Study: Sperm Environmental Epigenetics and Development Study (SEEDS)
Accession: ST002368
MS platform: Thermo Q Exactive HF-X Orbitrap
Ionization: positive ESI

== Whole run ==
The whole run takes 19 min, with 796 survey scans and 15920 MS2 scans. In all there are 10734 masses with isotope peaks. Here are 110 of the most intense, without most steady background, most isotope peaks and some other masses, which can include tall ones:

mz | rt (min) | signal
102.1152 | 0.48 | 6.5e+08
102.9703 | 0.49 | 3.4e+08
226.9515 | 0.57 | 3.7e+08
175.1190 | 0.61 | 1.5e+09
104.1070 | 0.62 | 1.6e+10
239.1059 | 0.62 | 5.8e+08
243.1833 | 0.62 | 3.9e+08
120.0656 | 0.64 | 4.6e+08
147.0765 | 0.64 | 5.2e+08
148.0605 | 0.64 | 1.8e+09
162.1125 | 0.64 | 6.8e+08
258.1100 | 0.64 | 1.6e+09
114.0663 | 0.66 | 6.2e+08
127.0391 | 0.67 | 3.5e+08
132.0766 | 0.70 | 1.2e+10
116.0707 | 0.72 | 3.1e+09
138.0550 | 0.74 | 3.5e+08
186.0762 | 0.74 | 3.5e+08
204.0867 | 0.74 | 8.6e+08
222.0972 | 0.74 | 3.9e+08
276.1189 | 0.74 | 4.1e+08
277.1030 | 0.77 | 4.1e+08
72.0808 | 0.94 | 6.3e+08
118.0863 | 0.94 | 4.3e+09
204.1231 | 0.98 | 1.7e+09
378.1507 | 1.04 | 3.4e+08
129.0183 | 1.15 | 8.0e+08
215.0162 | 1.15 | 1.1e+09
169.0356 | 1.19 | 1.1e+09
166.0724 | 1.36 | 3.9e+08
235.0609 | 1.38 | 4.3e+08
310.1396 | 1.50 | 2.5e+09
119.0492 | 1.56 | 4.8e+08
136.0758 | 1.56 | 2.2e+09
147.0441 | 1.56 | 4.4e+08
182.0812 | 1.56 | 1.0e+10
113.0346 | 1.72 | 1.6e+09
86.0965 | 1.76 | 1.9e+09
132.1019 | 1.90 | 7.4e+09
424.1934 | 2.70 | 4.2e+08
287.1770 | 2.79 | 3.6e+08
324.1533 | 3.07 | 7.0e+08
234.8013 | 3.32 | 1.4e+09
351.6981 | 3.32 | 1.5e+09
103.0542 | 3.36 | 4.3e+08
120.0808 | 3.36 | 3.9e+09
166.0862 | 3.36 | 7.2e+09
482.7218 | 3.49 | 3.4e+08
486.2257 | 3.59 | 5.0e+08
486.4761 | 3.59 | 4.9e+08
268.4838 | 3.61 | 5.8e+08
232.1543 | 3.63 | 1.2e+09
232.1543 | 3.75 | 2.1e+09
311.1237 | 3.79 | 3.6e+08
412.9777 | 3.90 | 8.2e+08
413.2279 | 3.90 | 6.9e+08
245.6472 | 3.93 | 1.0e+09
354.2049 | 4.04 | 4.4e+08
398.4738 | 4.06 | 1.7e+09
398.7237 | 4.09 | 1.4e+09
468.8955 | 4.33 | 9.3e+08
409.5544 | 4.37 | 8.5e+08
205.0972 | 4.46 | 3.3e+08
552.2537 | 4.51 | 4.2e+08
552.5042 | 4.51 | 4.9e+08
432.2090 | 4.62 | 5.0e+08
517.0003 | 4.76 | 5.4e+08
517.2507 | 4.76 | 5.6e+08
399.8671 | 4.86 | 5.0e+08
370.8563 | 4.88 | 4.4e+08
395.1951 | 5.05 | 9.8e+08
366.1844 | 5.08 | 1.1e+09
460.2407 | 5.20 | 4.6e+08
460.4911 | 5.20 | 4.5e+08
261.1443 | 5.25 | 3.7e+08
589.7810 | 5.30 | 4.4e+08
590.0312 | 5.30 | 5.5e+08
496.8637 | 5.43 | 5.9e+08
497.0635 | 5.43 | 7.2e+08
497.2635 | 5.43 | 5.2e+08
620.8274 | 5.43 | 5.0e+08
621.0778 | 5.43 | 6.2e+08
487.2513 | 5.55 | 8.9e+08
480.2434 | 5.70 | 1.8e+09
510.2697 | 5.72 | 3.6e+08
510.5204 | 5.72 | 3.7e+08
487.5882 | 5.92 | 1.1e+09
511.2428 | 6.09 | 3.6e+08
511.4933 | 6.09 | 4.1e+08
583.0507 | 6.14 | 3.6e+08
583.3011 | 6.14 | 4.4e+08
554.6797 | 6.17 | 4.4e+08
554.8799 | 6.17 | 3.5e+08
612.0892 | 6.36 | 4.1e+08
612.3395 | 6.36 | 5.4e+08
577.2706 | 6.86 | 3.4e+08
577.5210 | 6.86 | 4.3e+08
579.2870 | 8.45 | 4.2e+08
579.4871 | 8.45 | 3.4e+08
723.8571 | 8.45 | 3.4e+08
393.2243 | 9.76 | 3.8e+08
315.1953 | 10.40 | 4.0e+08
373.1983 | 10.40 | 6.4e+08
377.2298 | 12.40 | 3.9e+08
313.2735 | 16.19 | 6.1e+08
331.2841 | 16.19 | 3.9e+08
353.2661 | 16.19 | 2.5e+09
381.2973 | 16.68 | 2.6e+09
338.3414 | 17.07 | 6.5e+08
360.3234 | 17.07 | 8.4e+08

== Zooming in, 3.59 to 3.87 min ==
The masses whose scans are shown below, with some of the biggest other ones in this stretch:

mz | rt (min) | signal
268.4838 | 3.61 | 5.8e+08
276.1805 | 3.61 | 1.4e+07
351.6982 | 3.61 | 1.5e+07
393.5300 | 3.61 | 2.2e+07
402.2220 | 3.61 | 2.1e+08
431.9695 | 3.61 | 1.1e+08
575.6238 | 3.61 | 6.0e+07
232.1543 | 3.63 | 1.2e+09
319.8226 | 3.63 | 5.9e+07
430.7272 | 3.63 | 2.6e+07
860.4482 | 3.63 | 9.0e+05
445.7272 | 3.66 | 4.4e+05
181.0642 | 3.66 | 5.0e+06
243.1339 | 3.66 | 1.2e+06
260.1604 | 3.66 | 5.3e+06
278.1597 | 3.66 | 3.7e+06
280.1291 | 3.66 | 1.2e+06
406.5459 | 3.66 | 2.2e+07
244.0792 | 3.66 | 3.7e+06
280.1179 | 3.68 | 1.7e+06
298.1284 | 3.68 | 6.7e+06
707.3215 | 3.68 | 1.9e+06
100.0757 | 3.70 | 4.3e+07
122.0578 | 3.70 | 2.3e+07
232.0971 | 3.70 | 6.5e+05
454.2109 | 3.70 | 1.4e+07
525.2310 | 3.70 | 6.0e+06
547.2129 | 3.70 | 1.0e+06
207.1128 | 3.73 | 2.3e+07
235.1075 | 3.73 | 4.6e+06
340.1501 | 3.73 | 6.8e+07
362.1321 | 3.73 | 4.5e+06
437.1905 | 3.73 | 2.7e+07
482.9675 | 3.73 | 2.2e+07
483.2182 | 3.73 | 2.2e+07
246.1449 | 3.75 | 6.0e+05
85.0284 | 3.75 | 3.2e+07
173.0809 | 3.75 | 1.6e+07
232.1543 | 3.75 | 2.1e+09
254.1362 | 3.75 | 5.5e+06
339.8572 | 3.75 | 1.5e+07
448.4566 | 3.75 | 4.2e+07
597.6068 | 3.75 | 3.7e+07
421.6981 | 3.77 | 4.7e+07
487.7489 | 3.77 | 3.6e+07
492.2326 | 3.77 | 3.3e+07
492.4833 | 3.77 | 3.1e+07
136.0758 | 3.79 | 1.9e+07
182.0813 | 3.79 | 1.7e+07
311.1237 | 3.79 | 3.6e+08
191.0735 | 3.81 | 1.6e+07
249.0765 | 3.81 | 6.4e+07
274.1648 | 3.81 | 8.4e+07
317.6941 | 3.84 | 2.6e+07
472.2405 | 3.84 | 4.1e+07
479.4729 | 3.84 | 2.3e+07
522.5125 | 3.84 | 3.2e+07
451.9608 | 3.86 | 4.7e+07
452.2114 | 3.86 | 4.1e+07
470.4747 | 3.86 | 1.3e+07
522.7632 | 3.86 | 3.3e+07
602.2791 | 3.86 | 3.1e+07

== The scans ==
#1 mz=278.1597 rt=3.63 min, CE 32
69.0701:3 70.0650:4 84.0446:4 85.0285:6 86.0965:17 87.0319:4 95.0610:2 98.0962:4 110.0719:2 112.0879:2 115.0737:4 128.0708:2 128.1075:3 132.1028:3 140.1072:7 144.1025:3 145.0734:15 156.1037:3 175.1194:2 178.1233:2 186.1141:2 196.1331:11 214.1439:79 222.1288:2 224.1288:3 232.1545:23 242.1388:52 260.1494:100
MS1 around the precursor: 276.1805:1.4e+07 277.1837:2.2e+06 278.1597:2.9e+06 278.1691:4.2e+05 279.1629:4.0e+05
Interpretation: Assigned ions: 260.1494 C12H22NO5+, 242.1388 C12H20NO4+, 214.1439 C11H20NO3+. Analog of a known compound (CC(C)CC(NC(C=O)C(O)C(O)C(O)CO)C(=O)O); mass difference -15.9949, -O. Likely C12H23NO6, observed as [M+H]+. The link is tentative.

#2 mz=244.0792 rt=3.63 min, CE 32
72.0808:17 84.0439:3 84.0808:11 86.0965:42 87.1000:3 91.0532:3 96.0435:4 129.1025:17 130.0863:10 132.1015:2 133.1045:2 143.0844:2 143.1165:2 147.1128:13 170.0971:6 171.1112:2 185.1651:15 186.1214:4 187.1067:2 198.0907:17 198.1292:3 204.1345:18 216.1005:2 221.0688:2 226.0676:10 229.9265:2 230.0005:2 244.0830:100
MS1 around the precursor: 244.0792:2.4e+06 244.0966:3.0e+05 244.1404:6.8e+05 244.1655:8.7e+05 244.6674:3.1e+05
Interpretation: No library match. Formula: undetermined. Fragments with one fitting formula: 170.0971 C12H12N+, 130.0863 C6H12NO2+, 86.0965 C5H12N+, 84.0808 C5H10N+, 72.0808 C4H10N+. Often a marker: 86.0965 (leucine or isoleucine immonium), 84.0808 (lysine or pipecolate immonium); isomers are possible. The spectrum may be mixed.

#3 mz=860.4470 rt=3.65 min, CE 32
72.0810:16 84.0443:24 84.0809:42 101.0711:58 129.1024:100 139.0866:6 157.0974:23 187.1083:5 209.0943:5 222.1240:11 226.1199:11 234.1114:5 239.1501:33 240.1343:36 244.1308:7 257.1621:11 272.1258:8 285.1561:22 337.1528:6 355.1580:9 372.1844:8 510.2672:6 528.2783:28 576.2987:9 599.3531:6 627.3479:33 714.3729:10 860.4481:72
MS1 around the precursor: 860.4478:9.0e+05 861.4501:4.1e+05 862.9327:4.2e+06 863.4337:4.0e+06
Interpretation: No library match. Formula: undetermined. Fragments with one fitting formula: 157.0974 C7H13N2O2+, 129.1024 C6H13N2O+, 101.0711 C4H9N2O+, 84.0809 C5H10N+, 84.0443 C4H6NO+. Often a marker: 84.0809 (lysine or pipecolate immonium), 84.0443 (glutamate or glutamine fragment); isomers are possible.

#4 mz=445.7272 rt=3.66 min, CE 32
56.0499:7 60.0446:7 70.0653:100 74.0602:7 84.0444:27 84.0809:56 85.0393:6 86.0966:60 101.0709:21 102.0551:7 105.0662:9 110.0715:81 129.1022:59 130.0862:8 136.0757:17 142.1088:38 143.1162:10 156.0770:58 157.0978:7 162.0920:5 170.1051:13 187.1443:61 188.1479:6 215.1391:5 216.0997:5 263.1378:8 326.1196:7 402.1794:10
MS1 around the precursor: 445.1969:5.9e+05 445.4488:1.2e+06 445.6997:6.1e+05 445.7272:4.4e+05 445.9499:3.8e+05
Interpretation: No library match. Formula: undetermined. Fragments with one fitting formula: 156.0770 C6H10N3O2+, 129.1022 C6H13N2O+, 110.0715 C5H8N3+, 86.0966 C5H12N+, 70.0653 C4H8N+. Often a marker: 110.0715 (histidine immonium), 86.0966 (leucine or isoleucine immonium), 70.0653 (proline immonium); isomers are possible. The spectrum may be mixed.

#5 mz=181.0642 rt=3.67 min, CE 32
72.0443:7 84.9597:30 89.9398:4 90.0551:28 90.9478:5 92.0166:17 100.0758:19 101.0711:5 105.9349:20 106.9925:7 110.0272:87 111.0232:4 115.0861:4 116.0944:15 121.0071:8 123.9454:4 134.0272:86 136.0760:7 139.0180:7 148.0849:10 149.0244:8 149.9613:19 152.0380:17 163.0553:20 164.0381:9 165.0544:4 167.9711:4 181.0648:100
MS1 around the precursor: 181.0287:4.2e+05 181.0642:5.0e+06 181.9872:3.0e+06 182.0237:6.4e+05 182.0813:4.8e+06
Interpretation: Likely formula C5H12N2O3S ([M+H]+, ion C5H13N2O3S+).
Candidates for C5H12N2O3S [M+H]+, with the chance of each: 15% NCCC(=O)NCCS(=O)O (in silico); 85% not listed

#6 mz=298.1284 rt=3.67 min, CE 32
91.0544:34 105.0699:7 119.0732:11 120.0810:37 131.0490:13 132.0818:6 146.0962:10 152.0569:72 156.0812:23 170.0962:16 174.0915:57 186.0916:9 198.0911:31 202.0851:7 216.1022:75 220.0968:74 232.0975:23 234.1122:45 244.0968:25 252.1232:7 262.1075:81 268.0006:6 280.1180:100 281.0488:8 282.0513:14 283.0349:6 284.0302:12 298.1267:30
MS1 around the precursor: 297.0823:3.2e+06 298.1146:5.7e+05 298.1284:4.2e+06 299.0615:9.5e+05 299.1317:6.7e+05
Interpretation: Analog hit: a known compound | O=CC(NC(Cc1ccccc1)C(=O)O)C(O)C(O)C(O)CO | [M+H]+ | delta -30.0106 | -CH2O. Likely C14H19NO6, observed as [M+H]+. The formula is firmer than the structure.

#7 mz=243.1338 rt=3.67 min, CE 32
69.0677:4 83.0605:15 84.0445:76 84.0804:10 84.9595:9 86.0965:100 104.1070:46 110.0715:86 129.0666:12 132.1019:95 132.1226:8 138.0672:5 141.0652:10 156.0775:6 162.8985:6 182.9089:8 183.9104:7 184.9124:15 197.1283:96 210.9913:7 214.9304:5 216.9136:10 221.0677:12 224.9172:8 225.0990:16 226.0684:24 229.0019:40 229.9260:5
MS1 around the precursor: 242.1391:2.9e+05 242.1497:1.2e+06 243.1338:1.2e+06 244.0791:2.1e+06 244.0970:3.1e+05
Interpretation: Likely formula C11H18N2O4 ([M+H]+, ion C11H19N2O4+).
Candidates for C11H18N2O4 [M+H]+, with the chance of each: 14% Pyroglutamylleucine, CC(C)CC(NC(=O)C1CCC(=O)N1)C(=O)O; 5% PyroglutamylIsoleucine, CCC(C)C(NC(=O)C1CCC(=O)N1)C(=O)O; 81% not listed

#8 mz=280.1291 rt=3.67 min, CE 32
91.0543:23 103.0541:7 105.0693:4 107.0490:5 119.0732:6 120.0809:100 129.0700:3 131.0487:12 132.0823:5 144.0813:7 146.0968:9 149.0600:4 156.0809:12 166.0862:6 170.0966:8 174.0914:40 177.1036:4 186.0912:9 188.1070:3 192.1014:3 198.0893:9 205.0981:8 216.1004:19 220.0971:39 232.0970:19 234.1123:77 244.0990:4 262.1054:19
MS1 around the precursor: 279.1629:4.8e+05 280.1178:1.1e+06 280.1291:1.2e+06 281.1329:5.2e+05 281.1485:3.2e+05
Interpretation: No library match. Formula: undetermined. Fragments with one fitting formula: 170.0966 C12H12N+, 156.0809 C11H10N+, 146.0968 C10H12N+, 120.0809 C8H10N+, 91.0543 C7H7+. Often a marker: 120.0809 (phenylalanine immonium), 91.0543 (benzyl or tropylium); isomers are possible. The spectrum may be mixed.

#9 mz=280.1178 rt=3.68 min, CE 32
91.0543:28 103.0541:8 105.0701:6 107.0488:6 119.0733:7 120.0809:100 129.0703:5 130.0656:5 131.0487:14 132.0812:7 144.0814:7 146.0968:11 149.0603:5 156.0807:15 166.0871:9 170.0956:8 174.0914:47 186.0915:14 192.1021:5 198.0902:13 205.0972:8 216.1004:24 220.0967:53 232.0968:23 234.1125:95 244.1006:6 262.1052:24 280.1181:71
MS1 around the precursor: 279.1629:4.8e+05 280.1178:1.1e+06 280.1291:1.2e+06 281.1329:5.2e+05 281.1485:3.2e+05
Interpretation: Elutes with scan 6, and the two masses fit one molecule, C14H19NO6, as [M+H]+ there and [M+H-H2O]+ here. That would make the ion C14H18NO5+.

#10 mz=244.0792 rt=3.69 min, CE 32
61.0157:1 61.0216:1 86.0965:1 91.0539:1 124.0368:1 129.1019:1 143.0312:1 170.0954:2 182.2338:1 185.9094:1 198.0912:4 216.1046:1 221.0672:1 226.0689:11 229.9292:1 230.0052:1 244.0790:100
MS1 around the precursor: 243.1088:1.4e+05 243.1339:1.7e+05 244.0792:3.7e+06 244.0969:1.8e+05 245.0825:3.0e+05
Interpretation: Likely formula C8H15NO6 ([M+Na]+, ion C8H15NNaO6+). This scan alone may not settle the call.

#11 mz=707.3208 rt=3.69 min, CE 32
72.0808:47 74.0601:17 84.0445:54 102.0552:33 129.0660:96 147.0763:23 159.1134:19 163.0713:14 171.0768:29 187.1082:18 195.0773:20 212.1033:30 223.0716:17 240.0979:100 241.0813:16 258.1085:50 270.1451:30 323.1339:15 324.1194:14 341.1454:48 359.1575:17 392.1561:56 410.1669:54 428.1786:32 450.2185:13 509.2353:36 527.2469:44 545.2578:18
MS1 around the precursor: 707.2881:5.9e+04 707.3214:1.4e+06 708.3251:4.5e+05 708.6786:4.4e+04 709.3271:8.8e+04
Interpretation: Likely formula C27H46N8O14 ([M+H]+, ion C27H47N8O14+).

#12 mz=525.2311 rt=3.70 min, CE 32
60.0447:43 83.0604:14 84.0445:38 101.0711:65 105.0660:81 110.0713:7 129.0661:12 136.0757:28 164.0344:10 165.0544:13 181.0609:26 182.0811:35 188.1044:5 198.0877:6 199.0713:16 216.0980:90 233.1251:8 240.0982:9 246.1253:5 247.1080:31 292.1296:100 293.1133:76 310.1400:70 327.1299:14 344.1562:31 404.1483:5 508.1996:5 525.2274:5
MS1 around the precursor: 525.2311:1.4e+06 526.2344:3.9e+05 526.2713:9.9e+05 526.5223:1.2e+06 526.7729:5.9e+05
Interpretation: Likely formula C22H32N6O9 ([M+H]+, ion C22H33N6O9+). Class: Polypeptides.
Candidates for C22H32N6O9 [M+H]+, with the chance of each: 21% NC(=O)CCC(NC(=O)C(N)CO)C(=O)NC(CCC(N)=O)C(=O)NC(Cc1ccc(O)cc1)C(=O)O (in silico); 79% not listed

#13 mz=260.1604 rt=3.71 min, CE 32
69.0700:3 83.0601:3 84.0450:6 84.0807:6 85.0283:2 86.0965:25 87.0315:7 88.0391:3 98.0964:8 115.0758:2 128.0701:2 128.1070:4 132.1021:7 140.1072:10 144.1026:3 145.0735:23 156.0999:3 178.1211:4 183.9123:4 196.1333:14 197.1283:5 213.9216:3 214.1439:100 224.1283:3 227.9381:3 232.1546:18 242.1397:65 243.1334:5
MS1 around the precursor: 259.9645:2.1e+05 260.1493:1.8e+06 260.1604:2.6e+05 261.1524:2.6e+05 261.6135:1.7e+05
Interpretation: Elutes with scan 7, and together they fit one molecule, C11H18N2O4, as [M+H]+ there and [M+NH4]+ here. The ion is then C11H22N3O4+.

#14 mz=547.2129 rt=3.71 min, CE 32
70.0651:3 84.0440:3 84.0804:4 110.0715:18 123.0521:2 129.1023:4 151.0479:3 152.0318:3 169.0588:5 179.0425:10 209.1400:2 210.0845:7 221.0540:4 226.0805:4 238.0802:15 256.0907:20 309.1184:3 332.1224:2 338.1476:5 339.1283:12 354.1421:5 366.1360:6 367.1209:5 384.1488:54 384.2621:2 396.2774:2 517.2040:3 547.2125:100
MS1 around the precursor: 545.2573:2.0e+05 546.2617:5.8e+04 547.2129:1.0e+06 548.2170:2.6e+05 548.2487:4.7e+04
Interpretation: Comes out with scan 12, and the two masses fit one molecule, C22H32N6O9, as [M+H]+ there and [M+Na]+ here. So this ion is probably C22H32N6NaO9+.

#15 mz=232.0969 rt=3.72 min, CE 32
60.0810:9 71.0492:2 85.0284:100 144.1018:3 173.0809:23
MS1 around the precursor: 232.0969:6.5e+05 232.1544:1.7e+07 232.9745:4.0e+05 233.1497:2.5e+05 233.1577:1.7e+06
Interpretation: Elutes with scan 6, which has this ion among its fragments, so it may be a piece broken off in the ion source. From this scan alone: Best ion formula, uncertain: C13H14NO3+. The spectrum may be mixed.

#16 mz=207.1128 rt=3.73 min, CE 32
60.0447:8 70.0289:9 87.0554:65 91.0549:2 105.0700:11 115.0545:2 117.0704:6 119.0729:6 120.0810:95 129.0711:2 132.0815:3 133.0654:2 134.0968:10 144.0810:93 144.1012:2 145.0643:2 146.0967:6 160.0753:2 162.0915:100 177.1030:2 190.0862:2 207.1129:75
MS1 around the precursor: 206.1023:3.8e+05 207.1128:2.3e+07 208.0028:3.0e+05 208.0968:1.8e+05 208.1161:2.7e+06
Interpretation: Assigned product ions: 162.0915 C10H12NO+, 120.0810 C8H10N+. Ion formula C11H15N2O2+; adduct and structure open. Possibly formed in the source.

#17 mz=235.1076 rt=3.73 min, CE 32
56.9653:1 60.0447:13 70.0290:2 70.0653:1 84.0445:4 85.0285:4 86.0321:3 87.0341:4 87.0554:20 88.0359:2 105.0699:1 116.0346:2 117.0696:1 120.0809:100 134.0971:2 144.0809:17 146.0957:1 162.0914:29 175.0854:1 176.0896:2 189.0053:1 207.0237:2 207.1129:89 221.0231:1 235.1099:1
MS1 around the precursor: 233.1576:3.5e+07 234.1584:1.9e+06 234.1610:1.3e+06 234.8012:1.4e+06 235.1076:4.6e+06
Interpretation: Ion formula C12H15N2O3+; adduct and structure open. Possibly formed in the source.

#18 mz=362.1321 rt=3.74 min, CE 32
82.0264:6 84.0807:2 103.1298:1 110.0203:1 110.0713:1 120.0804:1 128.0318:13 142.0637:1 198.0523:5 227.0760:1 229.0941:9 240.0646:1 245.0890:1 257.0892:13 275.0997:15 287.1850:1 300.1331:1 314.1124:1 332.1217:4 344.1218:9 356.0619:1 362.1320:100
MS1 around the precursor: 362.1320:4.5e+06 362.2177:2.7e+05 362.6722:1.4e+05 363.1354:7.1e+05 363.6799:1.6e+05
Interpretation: Tentatively Ser-Phe-Ser, NC(CO)C(=O)NC(Cc1ccccc1)C(=O)NC(CO)C(=O)O or a related isomer (C15H21N3O6, [M+Na]+). Class: Polypeptides.

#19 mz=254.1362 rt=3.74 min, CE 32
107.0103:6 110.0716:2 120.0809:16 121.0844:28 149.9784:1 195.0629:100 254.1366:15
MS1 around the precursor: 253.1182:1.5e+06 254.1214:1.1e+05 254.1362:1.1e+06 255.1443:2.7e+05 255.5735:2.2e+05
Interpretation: Assigned ions: 195.0629 C8H12NaO4+, 120.0809 C8H10N+, 107.0103 C4H4NaO2+. Best ion formula, uncertain: C11H21NNaO4+.

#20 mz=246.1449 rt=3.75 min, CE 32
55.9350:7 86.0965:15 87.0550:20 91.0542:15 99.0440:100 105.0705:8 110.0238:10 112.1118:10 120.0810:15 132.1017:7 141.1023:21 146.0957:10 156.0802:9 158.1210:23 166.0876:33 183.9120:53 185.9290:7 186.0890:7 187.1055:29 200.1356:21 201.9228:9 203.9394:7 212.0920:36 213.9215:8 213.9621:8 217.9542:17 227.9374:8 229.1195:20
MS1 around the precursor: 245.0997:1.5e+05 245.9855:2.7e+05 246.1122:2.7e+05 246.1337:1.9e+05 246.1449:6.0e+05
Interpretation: Assigned ions: 229.1195 C10H17N2O4+, 141.1023 C7H13N2O+, 99.0440 C5H7O2+, 87.0550 C3H7N2O+. Best ion formula, uncertain: C10H20N3O4+. Class: Carboxylic acids and derivatives. The spectrum may be mixed.
Candidates for C10H19N3O4 [M+H]+, with the chance of each: 20% Asparaginyl-Isoleucine, CCC(C)C(NC(=O)C(N)CC(N)=O)C(=O)O; 16% Asn-Leu, CC(C)CC(NC(=O)C(N)CC(N)=O)C(=O)O; 4% leucylasparagine, CC(C)CC(N)C(=O)NC(CC(N)=O)C(=O)O; 60% not listed

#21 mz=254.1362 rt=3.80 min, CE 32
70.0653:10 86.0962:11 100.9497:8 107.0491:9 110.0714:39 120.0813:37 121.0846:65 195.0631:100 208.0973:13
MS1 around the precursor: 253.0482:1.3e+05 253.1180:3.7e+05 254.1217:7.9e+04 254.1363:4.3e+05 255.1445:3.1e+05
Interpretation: Peaks explained: 195.0631 C8H12NaO4+, 120.0813 C8H10N+, 107.0491 C7H7O+, 86.0962 C5H12N+, 70.0653 C4H8N+. Best ion formula, uncertain: C11H21NNaO4+.

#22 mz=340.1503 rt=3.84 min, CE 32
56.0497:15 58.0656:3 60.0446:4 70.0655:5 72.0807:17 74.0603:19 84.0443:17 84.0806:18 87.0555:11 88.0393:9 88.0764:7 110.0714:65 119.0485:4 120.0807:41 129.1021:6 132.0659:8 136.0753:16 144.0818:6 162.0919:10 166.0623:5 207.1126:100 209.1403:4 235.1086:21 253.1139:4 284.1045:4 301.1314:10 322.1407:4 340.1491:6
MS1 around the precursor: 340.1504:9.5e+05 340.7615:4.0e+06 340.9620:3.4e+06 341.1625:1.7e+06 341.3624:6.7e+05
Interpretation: Appears at about the same time as scan 18, and together they fit one molecule, C15H21N3O6, as [M+Na]+ there and [M+H]+ here. Tentatively Ser-Phe-Ser, NC(CO)C(=O)NC(Cc1ccccc1)C(=O)NC(CO)C(=O)O or a related isomer (C15H21N3O6, [M+H]+). The spectrum may be mixed.

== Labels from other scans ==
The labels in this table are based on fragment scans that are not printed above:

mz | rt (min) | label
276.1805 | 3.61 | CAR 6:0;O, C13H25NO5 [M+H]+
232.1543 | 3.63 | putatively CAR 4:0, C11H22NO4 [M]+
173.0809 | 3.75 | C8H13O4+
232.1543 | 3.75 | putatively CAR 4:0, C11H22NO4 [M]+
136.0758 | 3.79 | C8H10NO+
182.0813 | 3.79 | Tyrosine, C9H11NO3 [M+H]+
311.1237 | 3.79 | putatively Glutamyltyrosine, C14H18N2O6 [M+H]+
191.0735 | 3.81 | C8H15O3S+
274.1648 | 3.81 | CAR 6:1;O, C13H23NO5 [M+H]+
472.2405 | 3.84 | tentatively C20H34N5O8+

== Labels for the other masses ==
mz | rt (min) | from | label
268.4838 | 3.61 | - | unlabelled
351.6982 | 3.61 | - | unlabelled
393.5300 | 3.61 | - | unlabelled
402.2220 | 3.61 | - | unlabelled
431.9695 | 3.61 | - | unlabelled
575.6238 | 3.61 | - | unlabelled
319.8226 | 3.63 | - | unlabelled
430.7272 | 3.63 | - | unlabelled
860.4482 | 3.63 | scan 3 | unlabelled
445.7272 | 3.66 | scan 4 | unlabelled
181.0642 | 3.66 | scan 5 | probably C5H12N2O3S [M+H]+
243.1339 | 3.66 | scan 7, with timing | probably [M+H-NH3]+ of the molecule that gives 260.1604 (C11H21N3O4)
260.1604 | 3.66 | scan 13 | probably C11H21N3O4 [M+H]+ (the spectrum may be mixed)
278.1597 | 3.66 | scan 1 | probably C12H23NO6 [M+H]+
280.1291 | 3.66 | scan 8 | unlabelled
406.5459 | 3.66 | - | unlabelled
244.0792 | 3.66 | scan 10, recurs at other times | probably C8H15NO6 [M+Na]+ (perhaps background, or a peak's tail)
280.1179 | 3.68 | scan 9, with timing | probably [M+H-H2O]+ of the molecule that gives 298.1284 (C14H19NO6)
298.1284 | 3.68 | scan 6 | probably C14H19NO6 [M+H]+
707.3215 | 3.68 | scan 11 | probably C27H46N8O14 [M+H]+
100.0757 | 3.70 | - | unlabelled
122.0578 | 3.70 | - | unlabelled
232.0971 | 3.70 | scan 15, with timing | C13H14NO3+, probably an in-source fragment of the molecule that gives 298.1284 (C14H19NO6)
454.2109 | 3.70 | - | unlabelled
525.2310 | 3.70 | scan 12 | probably C22H32N6O9 [M+H]+
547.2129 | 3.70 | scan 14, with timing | probably [M+Na]+ of the molecule that gives 525.2310 (C22H32N6O9)
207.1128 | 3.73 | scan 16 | C11H15N2O2+
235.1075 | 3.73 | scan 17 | C12H15N2O3+
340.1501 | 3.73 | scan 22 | tentatively Ser-Phe-Ser or an isomer, C15H21N3O6 [M+H]+ (the spectrum may be mixed)
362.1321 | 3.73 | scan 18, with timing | probably [M+Na]+ of the molecule that gives 340.1501 (tentatively Ser-Phe-Ser or an isomer)
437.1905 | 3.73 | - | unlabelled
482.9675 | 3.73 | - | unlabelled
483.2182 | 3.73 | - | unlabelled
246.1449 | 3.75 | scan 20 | tentatively C10H20N3O4+ (the spectrum may be mixed)
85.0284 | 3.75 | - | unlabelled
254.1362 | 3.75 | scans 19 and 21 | tentatively C11H21NNaO4+
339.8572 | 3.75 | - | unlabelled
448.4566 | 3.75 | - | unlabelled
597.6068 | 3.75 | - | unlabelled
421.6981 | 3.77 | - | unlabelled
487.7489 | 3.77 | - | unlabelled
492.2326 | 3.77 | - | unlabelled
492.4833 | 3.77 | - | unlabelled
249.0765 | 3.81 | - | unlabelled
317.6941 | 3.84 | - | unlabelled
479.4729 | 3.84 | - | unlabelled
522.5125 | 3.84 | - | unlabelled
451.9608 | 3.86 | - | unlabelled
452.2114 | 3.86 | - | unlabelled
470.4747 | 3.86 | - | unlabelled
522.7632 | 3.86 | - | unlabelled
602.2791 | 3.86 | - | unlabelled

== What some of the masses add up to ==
- At 3.66 min, 2 masses probably come from one molecule, C11H21N3O4: 260.1604 [M+H]+ and 243.1339 [M+H-NH3]+.
- At 3.68 min, 3 masses probably come from one molecule, C14H19NO6: 298.1284 [M+H]+, 280.1179 [M+H-H2O]+ and 232.0971 fragment.
- At 3.70 min, 2 masses probably come from one molecule, C22H32N6O9: 525.2310 [M+H]+ and 547.2129 [M+Na]+.
- At 3.73 min, 2 masses probably come from one molecule, tentatively Ser-Phe-Ser or an isomer (C15H21N3O6): 340.1501 [M+H]+ and 362.1321 [M+Na]+.